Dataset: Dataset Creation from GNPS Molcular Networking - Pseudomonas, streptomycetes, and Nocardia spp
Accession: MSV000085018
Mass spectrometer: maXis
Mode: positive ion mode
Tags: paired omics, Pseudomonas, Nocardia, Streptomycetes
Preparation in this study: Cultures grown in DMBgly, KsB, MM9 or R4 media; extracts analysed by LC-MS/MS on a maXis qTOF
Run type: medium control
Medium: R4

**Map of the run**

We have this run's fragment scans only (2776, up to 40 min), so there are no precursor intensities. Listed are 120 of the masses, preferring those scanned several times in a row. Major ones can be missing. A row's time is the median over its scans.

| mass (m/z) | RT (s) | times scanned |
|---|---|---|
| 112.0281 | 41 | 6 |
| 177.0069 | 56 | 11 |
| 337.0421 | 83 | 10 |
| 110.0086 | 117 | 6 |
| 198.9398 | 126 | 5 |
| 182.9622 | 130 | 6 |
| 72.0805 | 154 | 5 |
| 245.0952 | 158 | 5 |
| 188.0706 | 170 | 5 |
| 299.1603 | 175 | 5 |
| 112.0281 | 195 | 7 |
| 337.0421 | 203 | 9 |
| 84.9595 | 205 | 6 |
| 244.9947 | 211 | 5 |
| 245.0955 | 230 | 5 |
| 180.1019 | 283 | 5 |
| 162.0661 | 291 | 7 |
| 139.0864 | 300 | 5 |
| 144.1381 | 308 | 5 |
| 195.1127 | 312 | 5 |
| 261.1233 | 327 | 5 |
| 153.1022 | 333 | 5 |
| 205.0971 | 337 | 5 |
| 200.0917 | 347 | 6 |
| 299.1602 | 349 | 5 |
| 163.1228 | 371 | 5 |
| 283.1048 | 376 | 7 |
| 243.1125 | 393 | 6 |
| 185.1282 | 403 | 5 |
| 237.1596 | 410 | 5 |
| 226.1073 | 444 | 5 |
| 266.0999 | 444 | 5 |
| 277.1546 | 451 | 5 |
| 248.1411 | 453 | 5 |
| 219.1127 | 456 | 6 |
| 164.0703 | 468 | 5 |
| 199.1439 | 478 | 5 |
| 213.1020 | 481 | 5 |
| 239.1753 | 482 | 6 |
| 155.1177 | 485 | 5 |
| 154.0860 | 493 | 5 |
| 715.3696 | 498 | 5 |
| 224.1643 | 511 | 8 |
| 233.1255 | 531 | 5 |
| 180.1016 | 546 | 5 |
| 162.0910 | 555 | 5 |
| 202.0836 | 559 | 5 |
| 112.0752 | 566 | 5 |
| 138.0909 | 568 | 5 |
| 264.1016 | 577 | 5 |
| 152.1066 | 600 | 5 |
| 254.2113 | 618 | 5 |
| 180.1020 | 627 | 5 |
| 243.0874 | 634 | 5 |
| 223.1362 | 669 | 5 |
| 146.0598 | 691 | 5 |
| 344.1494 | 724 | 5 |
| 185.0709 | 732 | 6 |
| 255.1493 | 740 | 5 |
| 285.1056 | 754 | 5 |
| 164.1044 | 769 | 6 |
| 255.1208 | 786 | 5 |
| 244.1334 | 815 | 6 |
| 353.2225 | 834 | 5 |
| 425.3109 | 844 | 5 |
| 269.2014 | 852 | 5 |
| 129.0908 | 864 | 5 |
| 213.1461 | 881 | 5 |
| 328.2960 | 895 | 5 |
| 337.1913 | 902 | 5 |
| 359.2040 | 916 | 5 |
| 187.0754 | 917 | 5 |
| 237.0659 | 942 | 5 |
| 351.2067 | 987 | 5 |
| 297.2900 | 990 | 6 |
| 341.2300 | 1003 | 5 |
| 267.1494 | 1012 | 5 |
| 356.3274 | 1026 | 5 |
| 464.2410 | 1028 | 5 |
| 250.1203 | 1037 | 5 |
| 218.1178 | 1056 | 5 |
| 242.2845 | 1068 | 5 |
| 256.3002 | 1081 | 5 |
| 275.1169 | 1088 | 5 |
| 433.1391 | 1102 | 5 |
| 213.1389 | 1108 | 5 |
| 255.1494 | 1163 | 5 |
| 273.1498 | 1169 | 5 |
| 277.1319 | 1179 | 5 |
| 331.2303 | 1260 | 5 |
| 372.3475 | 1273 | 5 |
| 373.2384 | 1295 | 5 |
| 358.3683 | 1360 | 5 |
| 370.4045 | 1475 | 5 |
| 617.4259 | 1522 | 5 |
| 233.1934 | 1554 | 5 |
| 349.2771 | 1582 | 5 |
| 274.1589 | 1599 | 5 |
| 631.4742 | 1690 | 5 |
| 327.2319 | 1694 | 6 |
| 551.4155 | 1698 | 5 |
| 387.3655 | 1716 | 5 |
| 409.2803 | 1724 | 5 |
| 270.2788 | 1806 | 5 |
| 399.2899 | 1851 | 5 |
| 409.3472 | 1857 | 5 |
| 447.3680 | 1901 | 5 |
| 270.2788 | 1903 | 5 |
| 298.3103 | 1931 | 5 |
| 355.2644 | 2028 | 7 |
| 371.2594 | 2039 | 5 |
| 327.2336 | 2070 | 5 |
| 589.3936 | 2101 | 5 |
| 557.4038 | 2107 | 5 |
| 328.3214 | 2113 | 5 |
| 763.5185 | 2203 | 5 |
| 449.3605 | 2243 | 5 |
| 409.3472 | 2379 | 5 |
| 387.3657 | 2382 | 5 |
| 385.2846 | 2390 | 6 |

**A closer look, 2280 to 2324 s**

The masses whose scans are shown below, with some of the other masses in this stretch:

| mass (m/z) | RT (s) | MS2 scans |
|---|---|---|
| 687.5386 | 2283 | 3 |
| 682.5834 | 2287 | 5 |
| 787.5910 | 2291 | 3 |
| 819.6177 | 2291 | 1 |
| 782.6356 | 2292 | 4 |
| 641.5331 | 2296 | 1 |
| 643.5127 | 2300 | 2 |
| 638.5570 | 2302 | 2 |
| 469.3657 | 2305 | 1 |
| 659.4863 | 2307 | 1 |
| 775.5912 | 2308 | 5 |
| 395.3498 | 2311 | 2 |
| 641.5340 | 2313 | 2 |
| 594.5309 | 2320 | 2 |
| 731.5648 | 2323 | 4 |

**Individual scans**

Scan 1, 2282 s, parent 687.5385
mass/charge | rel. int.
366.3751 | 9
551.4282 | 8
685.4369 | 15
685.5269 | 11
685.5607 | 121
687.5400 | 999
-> Ion formula C37H76NaO9+; adduct and structure open. This ion alone may not settle the call.

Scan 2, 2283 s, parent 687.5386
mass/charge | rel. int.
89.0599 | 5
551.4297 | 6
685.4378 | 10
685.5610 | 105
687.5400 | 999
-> Ion formula C37H76NaO9+; adduct and structure open. This ion alone may not settle the call.

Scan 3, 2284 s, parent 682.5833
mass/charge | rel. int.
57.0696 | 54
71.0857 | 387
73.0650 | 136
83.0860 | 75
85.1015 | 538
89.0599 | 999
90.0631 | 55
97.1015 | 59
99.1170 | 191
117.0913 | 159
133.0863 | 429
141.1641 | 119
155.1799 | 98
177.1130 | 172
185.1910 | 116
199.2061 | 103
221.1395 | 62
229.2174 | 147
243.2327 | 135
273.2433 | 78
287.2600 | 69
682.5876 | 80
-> Likely formula C37H76O9 ([M+NH4]+, ion C37H80NO9+). Confidence 0.98. Likely class: Organooxygen compounds.
Peak formulas, by exact mass:
- 57.0696 C4H9+
- 71.0857 C5H11+
- 73.0650 C4H9O+
- 83.0860 C6H11+
- 85.1015 C6H13+
- 97.1015 C7H13+
- 99.1170 C7H15+
- 117.0913 C6H13O2+
- 141.1641 C10H21+
- 155.1799 C11H23+
- 185.1910 C12H25O+
- 199.2061 C13H27O+
- 229.2174 C14H29O2+
- 243.2327 C15H31O2+
- 273.2433 C16H33O3+
- 287.2600 C17H35O3+
- 682.5876 precursor
Ranked candidates for C37H76O9 [M+NH4]+:
- CCCCCCCCCCCOCCOCCOCCOCCOCCOCCOCCOCCOCCCCCCCCCC (in silico) (12%)
- other (88%)

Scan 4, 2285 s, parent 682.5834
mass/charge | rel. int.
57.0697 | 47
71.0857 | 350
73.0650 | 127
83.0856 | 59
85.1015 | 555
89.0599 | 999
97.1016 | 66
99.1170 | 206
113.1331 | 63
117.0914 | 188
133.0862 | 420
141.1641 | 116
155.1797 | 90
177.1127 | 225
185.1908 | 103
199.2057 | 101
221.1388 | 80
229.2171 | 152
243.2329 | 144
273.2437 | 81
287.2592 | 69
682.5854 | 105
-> Likely formula C37H76O9 ([M+NH4]+, ion C37H80NO9+). Confidence 0.98. Likely class: Organooxygen compounds.
Peak formulas, by exact mass:
- 57.0697 C4H9+
- 71.0857 C5H11+
- 73.0650 C4H9O+
- 83.0856 C6H11+
- 85.1015 C6H13+
- 97.1016 C7H13+
- 99.1170 C7H15+
- 113.1331 C8H17+
- 117.0914 C6H13O2+
- 141.1641 C10H21+
- 155.1797 C11H23+
- 185.1908 C12H25O+
- 199.2057 C13H27O+
- 229.2171 C14H29O2+
- 243.2329 C15H31O2+
- 273.2437 C16H33O3+
- 287.2592 C17H35O3+
- 682.5854 precursor
Ranked candidates for C37H76O9 [M+NH4]+:
- CCCCCCCCCCCOCCOCCOCCOCCOCCOCCOCCOCCOCCCCCCCCCC (in silico) (12%)
- other (88%)

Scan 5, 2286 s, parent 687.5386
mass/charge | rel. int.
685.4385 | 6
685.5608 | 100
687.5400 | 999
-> Appears at about the same time as scan 3, and together they fit one molecule, C37H76O9, as [M+NH4]+ there and [M+Na]+ here. The ion is then C37H76NaO9+.

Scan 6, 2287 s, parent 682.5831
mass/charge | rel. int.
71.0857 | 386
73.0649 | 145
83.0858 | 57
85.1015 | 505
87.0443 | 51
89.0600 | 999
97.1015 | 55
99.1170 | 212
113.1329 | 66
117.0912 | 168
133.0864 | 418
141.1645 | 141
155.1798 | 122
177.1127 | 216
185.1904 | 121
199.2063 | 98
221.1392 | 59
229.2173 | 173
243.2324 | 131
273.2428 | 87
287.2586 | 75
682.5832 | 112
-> Likely formula C37H76O9 ([M+NH4]+, ion C37H80NO9+). Confidence 0.98. Likely class: Organooxygen compounds.
Peak formulas, by exact mass:
- 71.0857 C5H11+
- 73.0649 C4H9O+
- 83.0858 C6H11+
- 85.1015 C6H13+
- 87.0443 C4H7O2+
- 97.1015 C7H13+
- 99.1170 C7H15+
- 113.1329 C8H17+
- 117.0912 C6H13O2+
- 141.1645 C10H21+
- 155.1798 C11H23+
- 185.1904 C12H25O+
- 199.2063 C13H27O+
- 229.2173 C14H29O2+
- 243.2324 C15H31O2+
- 273.2428 C16H33O3+
- 287.2586 C17H35O3+
- 682.5832 precursor
Ranked candidates for C37H76O9 [M+NH4]+:
- CCCCCCCCCCCOCCOCCOCCOCCOCCOCCOCCOCCOCCCCCCCCCC (in silico) (12%)
- other (88%)

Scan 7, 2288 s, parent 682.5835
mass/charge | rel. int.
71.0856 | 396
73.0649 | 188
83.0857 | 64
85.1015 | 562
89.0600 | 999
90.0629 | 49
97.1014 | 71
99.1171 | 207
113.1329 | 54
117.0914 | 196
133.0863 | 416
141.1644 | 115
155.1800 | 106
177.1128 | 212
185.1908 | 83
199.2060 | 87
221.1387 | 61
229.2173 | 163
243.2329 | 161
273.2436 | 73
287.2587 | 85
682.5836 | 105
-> Likely formula C37H76O9 ([M+NH4]+, ion C37H80NO9+). Confidence 0.98. Likely class: Organooxygen compounds.
Peak formulas, by exact mass:
- 71.0856 C5H11+
- 73.0649 C4H9O+
- 83.0857 C6H11+
- 85.1015 C6H13+
- 97.1014 C7H13+
- 99.1171 C7H15+
- 113.1329 C8H17+
- 117.0914 C6H13O2+
- 141.1644 C10H21+
- 155.1800 C11H23+
- 185.1908 C12H25O+
- 199.2060 C13H27O+
- 229.2173 C14H29O2+
- 243.2329 C15H31O2+
- 273.2436 C16H33O3+
- 287.2587 C17H35O3+
- 682.5836 precursor
Ranked candidates for C37H76O9 [M+NH4]+:
- CCCCCCCCCCCOCCOCCOCCOCCOCCOCCOCCOCCOCCCCCCCCCC (in silico) (12%)
- other (88%)

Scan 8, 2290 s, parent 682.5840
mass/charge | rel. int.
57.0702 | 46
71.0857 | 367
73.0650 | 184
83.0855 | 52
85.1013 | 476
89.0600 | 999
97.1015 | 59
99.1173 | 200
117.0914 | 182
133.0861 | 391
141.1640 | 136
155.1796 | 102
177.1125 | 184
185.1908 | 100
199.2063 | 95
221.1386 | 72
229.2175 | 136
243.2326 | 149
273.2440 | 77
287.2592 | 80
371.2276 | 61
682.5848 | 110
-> Likely formula C37H76O9 ([M+NH4]+, ion C37H80NO9+). Confidence 0.98. Likely class: Organooxygen compounds.
Peak formulas, by exact mass:
- 57.0702 C4H9+
- 71.0857 C5H11+
- 73.0650 C4H9O+
- 83.0855 C6H11+
- 85.1013 C6H13+
- 97.1015 C7H13+
- 99.1173 C7H15+
- 117.0914 C6H13O2+
- 141.1640 C10H21+
- 155.1796 C11H23+
- 185.1908 C12H25O+
- 199.2063 C13H27O+
- 229.2175 C14H29O2+
- 243.2326 C15H31O2+
- 273.2440 C16H33O3+
- 287.2592 C17H35O3+
- 371.2276 C16H35O9+
- 682.5848 precursor
Ranked candidates for C37H76O9 [M+NH4]+:
- CCCCCCCCCCCOCCOCCOCCOCCOCCOCCOCCOCCOCCCCCCCCCC (in silico) (12%)
- other (88%)

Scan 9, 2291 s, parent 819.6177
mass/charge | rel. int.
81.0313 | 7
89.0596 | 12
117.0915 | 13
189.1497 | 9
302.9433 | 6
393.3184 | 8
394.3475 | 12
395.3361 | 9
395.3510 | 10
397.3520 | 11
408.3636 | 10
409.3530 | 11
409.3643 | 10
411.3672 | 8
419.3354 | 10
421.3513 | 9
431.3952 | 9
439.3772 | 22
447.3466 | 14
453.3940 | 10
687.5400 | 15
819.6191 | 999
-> Fragments with one fitting formula: 117.0915 C6H13O2+, 89.0596 C4H9O2+. Commonly read as 89.0596 (polyethylene glycol unit), though other structures fit.

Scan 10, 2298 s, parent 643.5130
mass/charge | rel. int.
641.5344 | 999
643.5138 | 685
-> Ion formula C35H72NaO8+; adduct and structure open. This ion alone may not settle the call.

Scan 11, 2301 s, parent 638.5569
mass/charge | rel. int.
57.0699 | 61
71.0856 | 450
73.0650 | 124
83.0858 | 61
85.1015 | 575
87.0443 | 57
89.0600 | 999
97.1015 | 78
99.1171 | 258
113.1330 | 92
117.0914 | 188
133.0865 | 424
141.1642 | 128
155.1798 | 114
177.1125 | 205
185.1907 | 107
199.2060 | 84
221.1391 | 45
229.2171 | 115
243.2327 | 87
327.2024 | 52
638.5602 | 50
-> Likely formula C35H72O8 ([M+NH4]+, ion C35H76NO8+). Confidence 0.96. Likely class: Organooxygen compounds.
Peak formulas, by exact mass:
- 57.0699 C4H9+
- 71.0856 C5H11+
- 73.0650 C4H9O+
- 83.0858 C6H11+
- 85.1015 C6H13+
- 87.0443 C4H7O2+
- 97.1015 C7H13+
- 99.1171 C7H15+
- 113.1330 C8H17+
- 117.0914 C6H13O2+
- 141.1642 C10H21+
- 155.1798 C11H23+
- 185.1907 C12H25O+
- 199.2060 C13H27O+
- 229.2171 C14H29O2+
- 243.2327 C15H31O2+
- 327.2024 C14H31O8+
- 638.5602 precursor
Ranked candidates for C35H72O8 [M+NH4]+:
- CCCCCCCCCCCOCCOCCOCCOCCOCCOCCOCCOCCCCCCCCCC (in silico) (13%)
- other (87%)

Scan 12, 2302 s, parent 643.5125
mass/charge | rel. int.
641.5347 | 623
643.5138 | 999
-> Appears at about the same time as scan 11, and together they fit one molecule, C35H72O8, as [M+NH4]+ there and [M+Na]+ here. The ion is then C35H72NaO8+.

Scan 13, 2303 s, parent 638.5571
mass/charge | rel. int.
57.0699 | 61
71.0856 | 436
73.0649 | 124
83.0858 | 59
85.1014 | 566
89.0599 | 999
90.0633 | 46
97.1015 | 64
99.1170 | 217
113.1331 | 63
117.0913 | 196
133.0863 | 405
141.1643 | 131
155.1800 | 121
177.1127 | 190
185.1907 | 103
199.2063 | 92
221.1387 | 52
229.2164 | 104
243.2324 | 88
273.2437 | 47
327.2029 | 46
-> Likely formula C35H72O8 ([M+NH4]+, ion C35H76NO8+). Confidence 0.96. Likely class: Organooxygen compounds.
Peak formulas, by exact mass:
- 57.0699 C4H9+
- 71.0856 C5H11+
- 73.0649 C4H9O+
- 83.0858 C6H11+
- 85.1014 C6H13+
- 97.1015 C7H13+
- 99.1170 C7H15+
- 113.1331 C8H17+
- 117.0913 C6H13O2+
- 141.1643 C10H21+
- 155.1800 C11H23+
- 185.1907 C12H25O+
- 199.2063 C13H27O+
- 229.2164 C14H29O2+
- 243.2324 C15H31O2+
- 273.2437 C16H33O3+
- 327.2029 C14H31O8+
Ranked candidates for C35H72O8 [M+NH4]+:
- CCCCCCCCCCCOCCOCCOCCOCCOCCOCCOCCOCCCCCCCCCC (in silico) (13%)
- other (87%)

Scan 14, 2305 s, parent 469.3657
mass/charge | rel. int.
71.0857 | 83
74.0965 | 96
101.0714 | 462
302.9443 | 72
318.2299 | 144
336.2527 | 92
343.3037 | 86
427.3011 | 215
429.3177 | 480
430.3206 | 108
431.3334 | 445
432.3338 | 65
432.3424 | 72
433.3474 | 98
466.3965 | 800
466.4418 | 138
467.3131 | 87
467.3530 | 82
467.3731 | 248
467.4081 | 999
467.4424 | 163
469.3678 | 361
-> Fragments with one fitting formula: 101.0714 C4H9N2O+, 74.0965 C4H12N+, 71.0857 C5H11+.

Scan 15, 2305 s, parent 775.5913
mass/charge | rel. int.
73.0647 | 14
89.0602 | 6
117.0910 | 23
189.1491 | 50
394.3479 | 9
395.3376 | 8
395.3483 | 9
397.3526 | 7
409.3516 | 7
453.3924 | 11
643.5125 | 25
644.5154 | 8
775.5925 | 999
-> Best ion formula, uncertain: C41H84NaO11+. This ion alone may not settle the call. Confidence 0.67.
Peak formulas, by exact mass:
- 73.0647 C4H9O+
- 117.0910 C6H13O2+
- 189.1491 C10H21O3+
- 395.3483 C23H48NaO3+
- 453.3924 C26H54NaO4+
- 643.5125 C35H72NaO8+
- 775.5925 precursor

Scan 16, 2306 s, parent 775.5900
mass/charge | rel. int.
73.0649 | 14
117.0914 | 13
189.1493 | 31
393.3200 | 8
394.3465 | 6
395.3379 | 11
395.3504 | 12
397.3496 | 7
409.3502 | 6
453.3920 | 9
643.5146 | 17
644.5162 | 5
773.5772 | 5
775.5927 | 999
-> Best ion formula, uncertain: C41H84NaO11+. This ion alone may not settle the call. Confidence 0.70.
Peak formulas, by exact mass:
- 73.0649 C4H9O+
- 117.0914 C6H13O2+
- 189.1493 C10H21O3+
- 393.3200 C21H45O6+
- 397.3496 C28H45O+
- 453.3920 C26H54NaO4+
- 643.5146 C35H72NaO8+
- 775.5927 precursor

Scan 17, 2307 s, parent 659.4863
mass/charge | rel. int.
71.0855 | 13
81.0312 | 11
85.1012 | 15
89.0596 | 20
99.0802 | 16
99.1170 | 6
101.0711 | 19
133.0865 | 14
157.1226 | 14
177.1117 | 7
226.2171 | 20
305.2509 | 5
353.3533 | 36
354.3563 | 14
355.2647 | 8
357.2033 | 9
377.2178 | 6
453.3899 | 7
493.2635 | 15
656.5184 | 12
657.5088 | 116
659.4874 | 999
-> Elutes with scan 11, and together they fit one molecule, C35H72O8, as [M+NH4]+ there and [M+K]+ here. That would make the ion C35H72KO8+.

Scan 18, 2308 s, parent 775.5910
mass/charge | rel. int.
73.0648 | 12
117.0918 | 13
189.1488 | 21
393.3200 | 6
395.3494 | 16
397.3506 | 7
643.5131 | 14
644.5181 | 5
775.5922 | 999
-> Best ion formula, uncertain: C41H84NaO11+. This ion alone may not settle the call. Confidence 0.71.
Peak formulas, by exact mass:
- 73.0648 C4H9O+
- 117.0918 C6H13O2+
- 189.1488 C10H21O3+
- 393.3200 C21H45O6+
- 395.3494 C23H48NaO3+
- 643.5131 C35H72NaO8+
- 775.5922 precursor

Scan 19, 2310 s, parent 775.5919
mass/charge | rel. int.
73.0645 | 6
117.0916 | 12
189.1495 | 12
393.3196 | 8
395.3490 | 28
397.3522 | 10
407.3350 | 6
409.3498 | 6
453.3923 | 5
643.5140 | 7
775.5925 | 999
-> Best ion formula, uncertain: C41H84NaO11+. This ion alone may not settle the call. Confidence 0.67.
Peak formulas, by exact mass:
- 73.0645 C4H9O+
- 117.0916 C6H13O2+
- 189.1495 C10H21O3+
- 393.3196 C21H45O6+
- 395.3490 C23H48NaO3+
- 407.3350 C22H47O6+
- 409.3498 C29H45O+
- 453.3923 C26H54NaO4+
- 643.5140 C35H72NaO8+
- 775.5925 precursor

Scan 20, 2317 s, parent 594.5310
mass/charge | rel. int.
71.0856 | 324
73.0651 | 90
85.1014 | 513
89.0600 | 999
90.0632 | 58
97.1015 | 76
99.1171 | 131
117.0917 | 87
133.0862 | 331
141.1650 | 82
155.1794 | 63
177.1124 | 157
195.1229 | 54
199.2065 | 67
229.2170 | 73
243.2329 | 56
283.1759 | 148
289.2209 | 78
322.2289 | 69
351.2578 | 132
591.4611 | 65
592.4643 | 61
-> Likely formula C33H68O7 ([M+NH4]+, ion C33H72NO7+). Confidence 0.94. Likely class: Organooxygen compounds.
Peak formulas, by exact mass:
- 71.0856 C5H11+
- 73.0651 C4H9O+
- 85.1014 C6H13+
- 97.1015 C7H13+
- 99.1171 C7H15+
- 117.0917 C6H13O2+
- 141.1650 C10H21+
- 155.1794 C11H23+
- 195.1229 C8H19O5+
- 199.2065 C13H27O+
- 229.2170 C14H29O2+
- 243.2329 C15H31O2+
- 283.1759 C12H27O7+
Ranked candidates for C33H68O7 [M+NH4]+:
- CCCCCCCCCCCOCCOCCOCCOCCOCCOCCOCCCCCCCCCC (in silico) (12%)
- other (88%)

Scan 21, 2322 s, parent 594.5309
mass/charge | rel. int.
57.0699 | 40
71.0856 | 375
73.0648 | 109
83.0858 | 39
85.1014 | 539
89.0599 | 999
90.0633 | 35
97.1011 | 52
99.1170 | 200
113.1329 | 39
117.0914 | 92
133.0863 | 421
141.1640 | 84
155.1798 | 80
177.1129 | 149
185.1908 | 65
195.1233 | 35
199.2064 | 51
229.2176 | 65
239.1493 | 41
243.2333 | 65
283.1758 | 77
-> Likely formula C33H68O7 ([M+NH4]+, ion C33H72NO7+). Confidence 0.96. Likely class: Organooxygen compounds.
Peak formulas, by exact mass:
- 57.0699 C4H9+
- 71.0856 C5H11+
- 73.0648 C4H9O+
- 85.1014 C6H13+
- 97.1011 C7H13+
- 99.1170 C7H15+
- 117.0914 C6H13O2+
- 141.1640 C10H21+
- 155.1798 C11H23+
- 185.1908 C12H25O+
- 199.2064 C13H27O+
- 229.2176 C14H29O2+
- 239.1493 C10H23O6+
- 243.2333 C15H31O2+
- 283.1758 C12H27O7+
Ranked candidates for C33H68O7 [M+NH4]+:
- CCCCCCCCCCCOCCOCCOCCOCCOCCOCCOCCCCCCCCCC (in silico) (12%)
- other (88%)

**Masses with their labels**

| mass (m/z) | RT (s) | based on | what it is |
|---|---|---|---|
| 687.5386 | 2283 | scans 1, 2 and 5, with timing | probably [M+Na]+ of the molecule that gives 682.5834 (C37H76O9) |
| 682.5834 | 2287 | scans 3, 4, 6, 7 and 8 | probably C37H76O9 [M+NH4]+ |
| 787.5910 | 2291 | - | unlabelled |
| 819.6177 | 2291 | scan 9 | unlabelled |
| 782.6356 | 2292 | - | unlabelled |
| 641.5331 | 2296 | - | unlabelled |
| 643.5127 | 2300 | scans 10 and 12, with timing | probably [M+Na]+ of the molecule that gives 638.5570 (C35H72O8) |
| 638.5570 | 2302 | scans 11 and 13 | probably C35H72O8 [M+NH4]+ |
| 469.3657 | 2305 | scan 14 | unlabelled |
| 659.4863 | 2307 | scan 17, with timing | probably [M+K]+ of the molecule that gives 638.5570 (C35H72O8) |
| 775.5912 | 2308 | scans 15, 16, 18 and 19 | tentatively C41H84NaO11+ |
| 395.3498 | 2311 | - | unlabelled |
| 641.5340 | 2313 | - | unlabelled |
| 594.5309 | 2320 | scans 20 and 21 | probably C33H68O7 [M+NH4]+ |
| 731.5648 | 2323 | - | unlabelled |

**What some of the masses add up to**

- At 2287 s, 2 masses probably come from one molecule, C37H76O9: 682.5834 [M+NH4]+ and 687.5386 [M+Na]+.
- At 2302 s, 3 masses probably come from one molecule, C35H72O8: 638.5570 [M+NH4]+, 643.5127 [M+Na]+ and 659.4863 [M+K]+.